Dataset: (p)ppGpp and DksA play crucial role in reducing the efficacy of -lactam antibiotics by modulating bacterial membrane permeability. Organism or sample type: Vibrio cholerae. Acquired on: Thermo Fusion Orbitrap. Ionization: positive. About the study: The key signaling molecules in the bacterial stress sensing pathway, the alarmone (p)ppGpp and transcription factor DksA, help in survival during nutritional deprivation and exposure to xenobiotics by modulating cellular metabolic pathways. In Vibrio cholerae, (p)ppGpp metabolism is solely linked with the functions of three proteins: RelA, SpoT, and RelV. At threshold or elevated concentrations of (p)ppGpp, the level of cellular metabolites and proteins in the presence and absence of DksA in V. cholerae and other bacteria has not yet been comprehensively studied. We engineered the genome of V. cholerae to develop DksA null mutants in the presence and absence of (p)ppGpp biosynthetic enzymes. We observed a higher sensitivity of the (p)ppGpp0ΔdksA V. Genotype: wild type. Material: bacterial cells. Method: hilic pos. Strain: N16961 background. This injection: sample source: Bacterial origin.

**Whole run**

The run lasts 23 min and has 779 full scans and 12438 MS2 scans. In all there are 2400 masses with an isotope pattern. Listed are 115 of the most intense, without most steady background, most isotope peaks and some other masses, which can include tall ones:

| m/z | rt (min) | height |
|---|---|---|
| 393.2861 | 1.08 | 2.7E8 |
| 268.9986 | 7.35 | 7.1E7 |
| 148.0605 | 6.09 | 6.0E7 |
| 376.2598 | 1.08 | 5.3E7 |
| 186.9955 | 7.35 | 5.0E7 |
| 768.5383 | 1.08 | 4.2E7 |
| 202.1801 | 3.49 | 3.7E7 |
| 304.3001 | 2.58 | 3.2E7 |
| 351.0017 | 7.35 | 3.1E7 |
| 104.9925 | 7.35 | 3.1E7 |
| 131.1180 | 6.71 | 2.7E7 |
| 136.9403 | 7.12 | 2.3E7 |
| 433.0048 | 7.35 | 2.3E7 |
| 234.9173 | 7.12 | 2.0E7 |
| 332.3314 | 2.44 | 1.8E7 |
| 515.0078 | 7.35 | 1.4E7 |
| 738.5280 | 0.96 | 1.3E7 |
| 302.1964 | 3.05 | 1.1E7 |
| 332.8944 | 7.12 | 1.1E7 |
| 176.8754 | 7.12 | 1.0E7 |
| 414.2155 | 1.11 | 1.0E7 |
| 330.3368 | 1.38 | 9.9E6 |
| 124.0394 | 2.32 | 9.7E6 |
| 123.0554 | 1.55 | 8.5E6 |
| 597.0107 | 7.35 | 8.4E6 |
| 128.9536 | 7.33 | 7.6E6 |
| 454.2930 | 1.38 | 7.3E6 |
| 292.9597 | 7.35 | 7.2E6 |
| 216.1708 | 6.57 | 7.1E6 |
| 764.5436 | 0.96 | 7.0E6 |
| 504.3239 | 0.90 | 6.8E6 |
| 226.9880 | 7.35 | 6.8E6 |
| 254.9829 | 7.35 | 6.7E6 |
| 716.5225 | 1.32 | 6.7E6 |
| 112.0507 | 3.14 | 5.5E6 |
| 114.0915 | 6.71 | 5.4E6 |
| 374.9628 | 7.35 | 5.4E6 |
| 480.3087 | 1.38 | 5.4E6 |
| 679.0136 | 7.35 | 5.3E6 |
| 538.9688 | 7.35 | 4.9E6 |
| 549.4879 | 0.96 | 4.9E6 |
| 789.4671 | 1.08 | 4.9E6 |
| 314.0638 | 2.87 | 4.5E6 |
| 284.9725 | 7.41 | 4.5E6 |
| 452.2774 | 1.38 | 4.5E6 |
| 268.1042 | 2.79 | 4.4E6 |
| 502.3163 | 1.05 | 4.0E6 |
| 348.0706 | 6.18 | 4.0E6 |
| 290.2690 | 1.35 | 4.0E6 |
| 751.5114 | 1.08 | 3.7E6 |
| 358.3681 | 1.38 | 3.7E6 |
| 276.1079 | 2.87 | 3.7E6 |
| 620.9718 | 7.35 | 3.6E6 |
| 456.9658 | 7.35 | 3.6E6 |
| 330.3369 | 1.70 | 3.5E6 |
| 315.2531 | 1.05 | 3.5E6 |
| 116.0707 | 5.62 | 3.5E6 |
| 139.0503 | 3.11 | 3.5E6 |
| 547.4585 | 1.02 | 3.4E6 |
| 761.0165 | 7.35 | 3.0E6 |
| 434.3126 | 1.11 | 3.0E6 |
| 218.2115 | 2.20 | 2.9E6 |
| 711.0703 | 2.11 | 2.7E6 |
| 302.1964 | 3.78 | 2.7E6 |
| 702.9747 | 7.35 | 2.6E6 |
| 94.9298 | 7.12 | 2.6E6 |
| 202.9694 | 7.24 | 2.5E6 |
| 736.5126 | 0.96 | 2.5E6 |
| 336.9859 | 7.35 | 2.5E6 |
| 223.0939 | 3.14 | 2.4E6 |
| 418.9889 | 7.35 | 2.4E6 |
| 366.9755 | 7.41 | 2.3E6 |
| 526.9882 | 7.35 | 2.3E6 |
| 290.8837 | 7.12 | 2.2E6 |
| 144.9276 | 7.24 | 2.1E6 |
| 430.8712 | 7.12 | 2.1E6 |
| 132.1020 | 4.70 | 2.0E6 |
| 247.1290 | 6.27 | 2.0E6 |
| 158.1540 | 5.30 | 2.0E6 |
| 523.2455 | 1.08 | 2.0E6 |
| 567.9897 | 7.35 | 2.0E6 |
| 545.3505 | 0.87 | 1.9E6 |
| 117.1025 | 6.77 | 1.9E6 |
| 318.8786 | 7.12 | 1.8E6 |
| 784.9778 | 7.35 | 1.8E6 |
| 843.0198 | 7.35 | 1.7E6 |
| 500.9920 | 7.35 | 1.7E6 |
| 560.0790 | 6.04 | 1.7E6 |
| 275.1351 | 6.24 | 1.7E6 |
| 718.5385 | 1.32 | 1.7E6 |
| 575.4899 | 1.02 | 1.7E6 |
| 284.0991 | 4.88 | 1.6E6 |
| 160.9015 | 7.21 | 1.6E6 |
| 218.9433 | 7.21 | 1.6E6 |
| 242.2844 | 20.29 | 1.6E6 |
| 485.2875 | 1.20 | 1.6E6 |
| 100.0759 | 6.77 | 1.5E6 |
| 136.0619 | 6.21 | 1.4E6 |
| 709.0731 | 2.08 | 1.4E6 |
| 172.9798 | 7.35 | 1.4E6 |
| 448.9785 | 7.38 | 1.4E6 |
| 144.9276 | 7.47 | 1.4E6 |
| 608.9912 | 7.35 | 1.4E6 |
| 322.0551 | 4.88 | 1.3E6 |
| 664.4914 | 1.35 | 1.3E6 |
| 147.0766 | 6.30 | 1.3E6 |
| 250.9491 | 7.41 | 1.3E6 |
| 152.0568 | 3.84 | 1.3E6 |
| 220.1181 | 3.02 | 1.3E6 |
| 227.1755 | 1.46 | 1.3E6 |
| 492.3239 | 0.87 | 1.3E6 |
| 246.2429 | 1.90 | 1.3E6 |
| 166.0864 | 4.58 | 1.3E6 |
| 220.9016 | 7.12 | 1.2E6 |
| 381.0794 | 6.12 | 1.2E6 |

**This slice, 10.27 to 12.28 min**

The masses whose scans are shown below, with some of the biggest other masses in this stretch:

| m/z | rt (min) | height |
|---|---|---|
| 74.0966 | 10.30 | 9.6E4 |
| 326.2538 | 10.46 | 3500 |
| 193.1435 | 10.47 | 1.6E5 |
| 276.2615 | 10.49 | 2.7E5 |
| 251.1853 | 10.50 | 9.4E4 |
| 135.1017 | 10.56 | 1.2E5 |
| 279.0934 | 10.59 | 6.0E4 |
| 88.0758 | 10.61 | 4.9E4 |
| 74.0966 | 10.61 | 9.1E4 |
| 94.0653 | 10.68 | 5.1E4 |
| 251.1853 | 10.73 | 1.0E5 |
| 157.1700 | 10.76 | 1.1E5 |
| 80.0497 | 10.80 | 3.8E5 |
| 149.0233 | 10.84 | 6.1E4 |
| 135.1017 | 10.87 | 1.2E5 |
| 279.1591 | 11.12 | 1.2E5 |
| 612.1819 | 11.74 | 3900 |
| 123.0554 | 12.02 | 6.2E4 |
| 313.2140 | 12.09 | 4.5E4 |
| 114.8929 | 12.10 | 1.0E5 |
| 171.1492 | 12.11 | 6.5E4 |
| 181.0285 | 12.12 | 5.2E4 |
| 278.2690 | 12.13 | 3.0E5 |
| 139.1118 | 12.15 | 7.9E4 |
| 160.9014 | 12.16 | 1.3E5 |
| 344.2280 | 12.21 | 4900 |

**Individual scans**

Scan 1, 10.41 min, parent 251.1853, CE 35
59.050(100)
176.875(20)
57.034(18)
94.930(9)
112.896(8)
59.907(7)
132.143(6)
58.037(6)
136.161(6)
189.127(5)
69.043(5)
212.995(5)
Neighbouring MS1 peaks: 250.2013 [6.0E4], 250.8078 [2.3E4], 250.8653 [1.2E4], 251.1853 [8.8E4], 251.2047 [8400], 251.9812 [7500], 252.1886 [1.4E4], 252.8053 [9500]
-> [M+H]+ of C12H26O5; best candidate, uncertain: Tetrapropylene glycol, CC(O)COC(C)COC(C)COC(C)CO. This scan alone may not settle the call.
Peak assignments: m/z 57.034 C3H5O+; m/z 59.050 C3H7O+
Ranked candidates for C12H26O5 [M+H]+: Tetrapropylene glycol, CC(O)COC(C)COC(C)COC(C)CO 0.51; CC(O)COC(C)COCC(C)OCC(C)O 0.08; CCC(O)OC(C)COCC(C)OC(O)CC 0.04; none of these 0.37

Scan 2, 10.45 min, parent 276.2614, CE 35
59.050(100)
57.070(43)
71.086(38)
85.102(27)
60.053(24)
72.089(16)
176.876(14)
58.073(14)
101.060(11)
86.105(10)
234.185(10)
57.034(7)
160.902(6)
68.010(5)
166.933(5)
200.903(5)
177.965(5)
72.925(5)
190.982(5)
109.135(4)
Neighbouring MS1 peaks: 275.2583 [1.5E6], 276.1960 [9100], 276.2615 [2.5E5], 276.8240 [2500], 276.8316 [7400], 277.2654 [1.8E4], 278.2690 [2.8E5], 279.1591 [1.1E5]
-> Likely formula C16H34O3 ([M+H]+, ion C16H35O3+). What was isolated is the M+1 isotope of that ion.

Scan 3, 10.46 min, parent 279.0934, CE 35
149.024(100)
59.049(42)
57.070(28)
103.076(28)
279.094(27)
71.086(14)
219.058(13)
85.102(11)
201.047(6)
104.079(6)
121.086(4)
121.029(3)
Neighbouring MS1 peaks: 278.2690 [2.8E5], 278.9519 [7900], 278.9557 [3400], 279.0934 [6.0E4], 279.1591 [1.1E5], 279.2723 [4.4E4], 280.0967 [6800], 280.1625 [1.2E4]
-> Tentative composition C18H16OP+. Some main peaks are unassigned, so the spectrum may be mixed. The spectrum may be mixed.

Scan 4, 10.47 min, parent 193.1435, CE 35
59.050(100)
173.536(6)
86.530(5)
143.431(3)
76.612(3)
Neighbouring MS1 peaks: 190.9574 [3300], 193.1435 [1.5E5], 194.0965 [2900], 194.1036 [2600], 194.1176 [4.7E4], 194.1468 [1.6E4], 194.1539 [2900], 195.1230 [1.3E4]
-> The ion is C9H21O4+. This scan alone may not settle the call.
Peak assignments: m/z 59.050 C3H7O+

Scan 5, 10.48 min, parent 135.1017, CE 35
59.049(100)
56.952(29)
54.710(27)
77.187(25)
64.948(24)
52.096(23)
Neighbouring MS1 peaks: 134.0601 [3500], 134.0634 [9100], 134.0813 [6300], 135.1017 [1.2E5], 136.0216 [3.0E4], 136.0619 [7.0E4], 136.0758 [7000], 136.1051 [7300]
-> Likely formula C6H14O3 ([M+H]+, ion C6H15O3+). Some main peaks are unassigned, so the spectrum may be mixed.

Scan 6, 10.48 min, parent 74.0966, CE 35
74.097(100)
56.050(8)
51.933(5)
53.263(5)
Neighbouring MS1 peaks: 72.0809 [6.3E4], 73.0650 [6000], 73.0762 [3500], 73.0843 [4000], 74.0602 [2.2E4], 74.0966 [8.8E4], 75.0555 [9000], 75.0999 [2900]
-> The ion is C4H12N+. This scan alone may not settle the call.

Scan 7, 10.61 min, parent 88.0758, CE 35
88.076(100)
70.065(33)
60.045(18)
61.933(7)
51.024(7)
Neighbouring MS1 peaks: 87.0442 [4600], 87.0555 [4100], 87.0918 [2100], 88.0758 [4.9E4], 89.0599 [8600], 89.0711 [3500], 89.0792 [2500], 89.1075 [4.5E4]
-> Likely formula C4H9NO ([M+H]+, ion C4H10NO+).
Peak assignments: m/z 60.045 C2H6NO+ (C2H4 lost); m/z 70.065 C4H8N+ (H2O lost); m/z 88.076 C4H10NO+ precursor
Ranked candidates for C4H9NO [M+H]+: 2-aminobut-3-en-2-ol, C=CC(C)(N)O 0.27; 1-ethylaziridin-2-ol, CCN1CC1O 0.09; 2-(1-Aziridinyl)ethanol, OCCN1CC1 0.07; none of these 0.57

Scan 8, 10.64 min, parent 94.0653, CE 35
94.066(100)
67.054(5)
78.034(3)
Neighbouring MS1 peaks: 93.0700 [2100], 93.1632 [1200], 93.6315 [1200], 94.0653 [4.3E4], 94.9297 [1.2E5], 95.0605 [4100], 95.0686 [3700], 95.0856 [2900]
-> Likely formula C6H7N ([M+H]+, ion C6H8N+). Likely class: Pyridines and derivatives. This scan alone may not settle the call.
Peak assignments: m/z 67.054 C5H7+ (HCN lost); m/z 78.034 C5H4N+ (CH4 lost); m/z 94.066 C6H8N+ precursor
Ranked candidates for C6H7N [M+H]+: 2-Methylpyridine, Cc1ccccn1 0.39; 5-methyl-3-azabicyclo[3.1.0]hexa-1,2-diene, CC12CN=C=C1C2 0.07; 2,5-dimethyl-1-azabicyclo[2.1.0]penta-2,4-diene, Cc1cc2c(C)n1-2 0.04; none of these 0.50

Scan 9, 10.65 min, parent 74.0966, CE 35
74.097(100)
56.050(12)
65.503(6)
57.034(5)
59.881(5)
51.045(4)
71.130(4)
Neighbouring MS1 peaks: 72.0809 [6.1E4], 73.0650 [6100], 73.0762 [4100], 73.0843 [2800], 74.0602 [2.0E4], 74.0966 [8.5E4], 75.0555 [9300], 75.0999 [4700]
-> Tentative composition C4H12N+.

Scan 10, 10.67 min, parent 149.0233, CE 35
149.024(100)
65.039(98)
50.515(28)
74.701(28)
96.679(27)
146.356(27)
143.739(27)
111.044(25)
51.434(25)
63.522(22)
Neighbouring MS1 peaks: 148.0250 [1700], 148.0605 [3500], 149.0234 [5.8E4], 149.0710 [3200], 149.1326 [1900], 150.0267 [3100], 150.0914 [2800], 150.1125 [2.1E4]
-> The ion is C8H5O3+. This scan alone may not settle the call. Some main peaks are unassigned, so the spectrum may be mixed.

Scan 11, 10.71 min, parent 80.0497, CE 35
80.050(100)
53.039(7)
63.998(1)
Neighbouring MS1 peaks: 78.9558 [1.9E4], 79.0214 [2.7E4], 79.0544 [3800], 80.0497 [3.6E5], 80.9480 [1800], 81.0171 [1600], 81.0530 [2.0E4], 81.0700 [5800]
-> The ion is C5H6N+. May be an in-source fragment.
Peak assignments: m/z 53.039 C4H5+ (HCN lost); m/z 80.050 C5H6N+ precursor

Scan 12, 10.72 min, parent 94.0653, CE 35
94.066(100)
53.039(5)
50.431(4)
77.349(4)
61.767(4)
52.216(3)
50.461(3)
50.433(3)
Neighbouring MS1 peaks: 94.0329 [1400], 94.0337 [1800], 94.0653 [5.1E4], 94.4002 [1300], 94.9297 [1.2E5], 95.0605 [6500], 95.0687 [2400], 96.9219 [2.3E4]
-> The ion is C6H8N+. This scan alone may not settle the call.

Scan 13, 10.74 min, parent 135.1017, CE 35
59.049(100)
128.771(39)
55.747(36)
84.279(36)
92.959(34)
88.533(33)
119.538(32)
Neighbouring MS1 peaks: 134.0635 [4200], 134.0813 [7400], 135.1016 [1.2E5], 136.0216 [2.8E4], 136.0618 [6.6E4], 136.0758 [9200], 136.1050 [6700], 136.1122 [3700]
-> The ion is C6H15O3+. This scan alone may not settle the call. Some main peaks are unassigned, so the spectrum may be mixed.

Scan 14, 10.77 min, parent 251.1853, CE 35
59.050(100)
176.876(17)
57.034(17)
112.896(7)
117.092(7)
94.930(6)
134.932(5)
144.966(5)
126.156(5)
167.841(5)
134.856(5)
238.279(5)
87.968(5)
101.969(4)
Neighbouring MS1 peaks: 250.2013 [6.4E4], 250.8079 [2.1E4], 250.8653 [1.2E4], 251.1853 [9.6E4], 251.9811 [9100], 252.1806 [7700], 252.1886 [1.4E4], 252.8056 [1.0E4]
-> The ion is C12H27O5+. Another ion of the same compound would help confirm this.
Peak assignments: m/z 57.034 C3H5O+; m/z 59.050 C3H7O+; m/z 117.092 C6H13O2+

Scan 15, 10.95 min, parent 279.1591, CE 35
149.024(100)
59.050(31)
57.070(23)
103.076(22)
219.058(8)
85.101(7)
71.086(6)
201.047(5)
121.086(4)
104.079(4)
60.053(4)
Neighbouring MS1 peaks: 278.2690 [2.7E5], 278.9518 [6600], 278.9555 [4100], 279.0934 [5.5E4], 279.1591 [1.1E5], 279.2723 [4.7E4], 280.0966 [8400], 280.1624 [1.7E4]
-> The ion is C16H23O4+. Likely class: Benzene and substituted derivatives.
Peak assignments: m/z 57.070 C4H9+; m/z 59.050 C3H7O+; m/z 71.086 C5H11+; m/z 85.101 C6H13+; m/z 103.076 C5H11O2+; m/z 121.086 C5H13O3+; m/z 149.024 C8H5O3+
Ranked candidates for C16H22O4 [M+H]+: Octyl hydrogen phthalate, CCCCCCCCOC(=O)c1ccccc1C(=O)O 0.16; Diisobutyl phthalate, CC(C)COC(=O)c1ccccc1C(=O)OCC(C)C 0.07; Dibutyl phthalate, CCCCOC(=O)c1ccccc1C(=O)OCCCC 0.05; none of these 0.72

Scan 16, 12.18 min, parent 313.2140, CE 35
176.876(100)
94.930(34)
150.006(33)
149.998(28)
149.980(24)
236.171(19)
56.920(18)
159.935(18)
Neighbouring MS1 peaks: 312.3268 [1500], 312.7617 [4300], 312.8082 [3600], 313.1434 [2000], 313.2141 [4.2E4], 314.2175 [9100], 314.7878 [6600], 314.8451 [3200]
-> The ion is C16H34KO3+. Another ion of the same compound would help confirm this. Some main peaks are unassigned, so the spectrum may be mixed.

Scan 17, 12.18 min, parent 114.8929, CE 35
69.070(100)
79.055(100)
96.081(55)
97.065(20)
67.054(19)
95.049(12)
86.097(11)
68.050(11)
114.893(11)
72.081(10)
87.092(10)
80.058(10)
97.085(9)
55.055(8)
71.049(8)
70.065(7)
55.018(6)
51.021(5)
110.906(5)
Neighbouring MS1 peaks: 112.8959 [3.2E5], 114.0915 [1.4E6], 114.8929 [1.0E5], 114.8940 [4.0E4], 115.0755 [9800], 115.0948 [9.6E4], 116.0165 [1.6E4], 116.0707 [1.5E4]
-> No confident match or formula. The spectrum may be mixed.

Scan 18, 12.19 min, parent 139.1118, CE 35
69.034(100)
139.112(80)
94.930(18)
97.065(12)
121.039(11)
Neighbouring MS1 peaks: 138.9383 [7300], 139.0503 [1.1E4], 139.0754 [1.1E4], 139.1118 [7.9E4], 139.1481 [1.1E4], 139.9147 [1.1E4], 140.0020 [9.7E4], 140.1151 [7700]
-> [M+H]+ of C9H14O; best candidate, uncertain: Isophorone, CC1=CC(=O)CC(C)(C)C1. Likely class: Organooxygen compounds.
Peak assignments: m/z 69.034 C4H5O+ (C5H10 lost); m/z 97.065 C6H9O+ (C3H6 lost); m/z 139.112 C9H15O+ precursor
Ranked candidates for C9H14O [M+H]+: Isophorone, CC1=CC(=O)CC(C)(C)C1 0.53; 3,4,5-trimethylcyclohex-2-en-1-one, CC1=CC(=O)CC(C)C1C 0.07; 4-ethyl-3,4-dimethylcyclopent-2-en-1-one, CCC1(C)CC(=O)C=C1C 0.05; 5-ethyl-3-methylcyclohex-2-en-1-one, CCC1CC(=O)C=C(C)C1 0.03; none of these 0.32

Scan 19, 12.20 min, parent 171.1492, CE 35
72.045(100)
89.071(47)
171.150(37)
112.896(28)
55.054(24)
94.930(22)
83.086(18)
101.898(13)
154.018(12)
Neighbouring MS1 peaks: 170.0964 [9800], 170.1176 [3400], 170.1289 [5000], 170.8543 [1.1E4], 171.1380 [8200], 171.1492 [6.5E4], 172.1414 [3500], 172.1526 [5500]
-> [M+H]+ of C9H18N2O; best candidate, uncertain: 3-Cyclohexyl-1,1-dimethylurea, CN(C)C(=O)NC1CCCCC1.
Peak assignments: m/z 55.054 C4H7+; m/z 72.045 C3H6NO+ (C6H13N lost); m/z 83.086 C6H11+ (C3H8N2O lost); m/z 89.071 C3H9N2O+ (C6H10 lost); m/z 171.150 C9H19N2O+ precursor
Ranked candidates for C9H18N2O [M+H]+: 3-Cyclohexyl-1,1-dimethylurea, CN(C)C(=O)NC1CCCCC1 0.60; N,N,4,4,6-pentamethyl-5,6-dihydro-1,3-oxazin-2-amine, CC1CC(C)(C)N=C(N(C)C)O1 0.05; none of these 0.35

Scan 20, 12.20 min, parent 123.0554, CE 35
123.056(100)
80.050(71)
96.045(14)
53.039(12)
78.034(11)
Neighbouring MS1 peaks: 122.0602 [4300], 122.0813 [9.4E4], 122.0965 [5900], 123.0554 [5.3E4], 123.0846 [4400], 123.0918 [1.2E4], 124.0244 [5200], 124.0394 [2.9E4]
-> Likely Nicotinamide, NC(=O)c1cccnc1 or a close isomer (C6H6N2O, [M+H]+). Likely class: Pyridines and derivatives.
Peak assignments: m/z 53.039 C4H5+ (C2H2N2O lost); m/z 78.034 C5H4N+ (CH3NO lost); m/z 80.050 C5H6N+ (HNCO lost); m/z 96.045 C5H6NO+ (HCN lost); m/z 123.056 C6H7N2O+ precursor
Ranked candidates for C6H6N2O [M+H]+: Nicotinamide, NC(=O)c1cccnc1 0.44; none of these 0.56

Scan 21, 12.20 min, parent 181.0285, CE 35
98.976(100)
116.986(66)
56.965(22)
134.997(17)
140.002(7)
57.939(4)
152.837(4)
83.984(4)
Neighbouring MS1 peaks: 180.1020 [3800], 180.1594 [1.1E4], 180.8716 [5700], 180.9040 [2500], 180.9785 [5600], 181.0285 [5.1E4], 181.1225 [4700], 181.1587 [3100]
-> Reads as inorganic or metal-containing ion.

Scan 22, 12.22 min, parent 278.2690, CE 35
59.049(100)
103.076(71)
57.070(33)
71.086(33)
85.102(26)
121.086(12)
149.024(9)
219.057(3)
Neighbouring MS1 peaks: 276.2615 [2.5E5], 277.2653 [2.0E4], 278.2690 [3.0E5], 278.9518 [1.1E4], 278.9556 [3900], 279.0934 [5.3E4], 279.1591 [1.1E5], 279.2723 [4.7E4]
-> Tentatively 1-[2-(2-methoxyethoxy)ethoxy]decane, CCCCCCCCCCOCCOCCOC or a related isomer (C15H32O3, [M+NH4]+). Likely class: Organooxygen compounds.
Peak assignments: m/z 57.070 C4H9+; m/z 59.049 C3H7O+; m/z 71.086 C5H11+; m/z 85.102 C6H13+; m/z 103.076 C5H11O2+; m/z 121.086 C5H13O3+

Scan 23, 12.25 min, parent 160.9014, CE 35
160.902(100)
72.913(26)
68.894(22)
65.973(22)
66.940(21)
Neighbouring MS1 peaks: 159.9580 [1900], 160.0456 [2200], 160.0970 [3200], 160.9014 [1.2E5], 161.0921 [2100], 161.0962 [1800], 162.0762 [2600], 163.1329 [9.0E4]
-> Reads as inorganic or metal-containing ion.

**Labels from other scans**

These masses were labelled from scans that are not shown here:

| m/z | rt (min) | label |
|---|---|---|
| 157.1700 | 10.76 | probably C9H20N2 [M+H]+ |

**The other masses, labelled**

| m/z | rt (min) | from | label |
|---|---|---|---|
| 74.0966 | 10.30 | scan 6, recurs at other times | probably C4H12N+ (perhaps background, or a peak's tail) |
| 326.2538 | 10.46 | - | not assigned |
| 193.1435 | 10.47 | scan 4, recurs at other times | probably C9H21O4+ (perhaps background, or a peak's tail) |
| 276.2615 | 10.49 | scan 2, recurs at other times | perhaps an isotope peak of C16H35O3+ (perhaps background, or a peak's tail) |
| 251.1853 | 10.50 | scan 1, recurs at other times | tentatively Tetrapropylene glycol, C12H26O5 [M+H]+, usually a lab contaminant (perhaps background, or a peak's tail) |
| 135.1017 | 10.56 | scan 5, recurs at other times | probably C6H14O3 [M+H]+ (the spectrum may be mixed) (perhaps background, or a peak's tail) |
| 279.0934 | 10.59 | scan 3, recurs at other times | tentatively C18H16OP+ (the spectrum may be mixed) (perhaps background, or a peak's tail) |
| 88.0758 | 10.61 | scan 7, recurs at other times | probably C4H9NO [M+H]+ (perhaps background, or a peak's tail) |
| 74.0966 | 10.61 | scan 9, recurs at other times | tentatively C4H12N+ (perhaps background, or a peak's tail) |
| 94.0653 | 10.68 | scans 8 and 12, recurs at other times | probably C6H7N [M+H]+ (perhaps background, or a peak's tail) |
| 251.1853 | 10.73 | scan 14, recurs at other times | probably C12H27O5+ (perhaps background, or a peak's tail) |
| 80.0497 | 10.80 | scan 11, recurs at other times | C5H6N+ (perhaps background, or a peak's tail) |
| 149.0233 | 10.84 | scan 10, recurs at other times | probably C8H5O3+ (the spectrum may be mixed) (perhaps background, or a peak's tail) |
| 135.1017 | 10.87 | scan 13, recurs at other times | probably C6H15O3+ (the spectrum may be mixed) (perhaps background, or a peak's tail) |
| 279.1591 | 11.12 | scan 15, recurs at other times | C16H23O4+ (perhaps background, or a peak's tail) |
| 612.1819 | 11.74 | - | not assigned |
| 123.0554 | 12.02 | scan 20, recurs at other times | likely Nicotinamide or an isomer, C6H6N2O [M+H]+ (perhaps background, or a peak's tail) |
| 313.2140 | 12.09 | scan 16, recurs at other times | probably C16H34KO3+ (the spectrum may be mixed) (perhaps background, or a peak's tail) |
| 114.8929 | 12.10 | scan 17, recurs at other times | not assigned (perhaps background, or a peak's tail) |
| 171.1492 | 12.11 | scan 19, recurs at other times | tentatively 3-Cyclohexyl-1,1-dimethylurea, C9H18N2O [M+H]+ (perhaps background, or a peak's tail) |
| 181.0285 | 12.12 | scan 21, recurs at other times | probably an inorganic or metal-containing ion (perhaps background, or a peak's tail) |
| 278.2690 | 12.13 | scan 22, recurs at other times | tentatively 1-[2-(2-methoxyethoxy)ethoxy]decane or an isomer, C15H32O3 [M+NH4]+, usually a lab contaminant (perhaps background, or a peak's tail) |
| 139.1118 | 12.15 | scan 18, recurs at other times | tentatively Isophorone, C9H14O [M+H]+ (perhaps background, or a peak's tail) |
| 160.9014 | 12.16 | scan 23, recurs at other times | probably an inorganic or metal-containing ion (perhaps background, or a peak's tail) |
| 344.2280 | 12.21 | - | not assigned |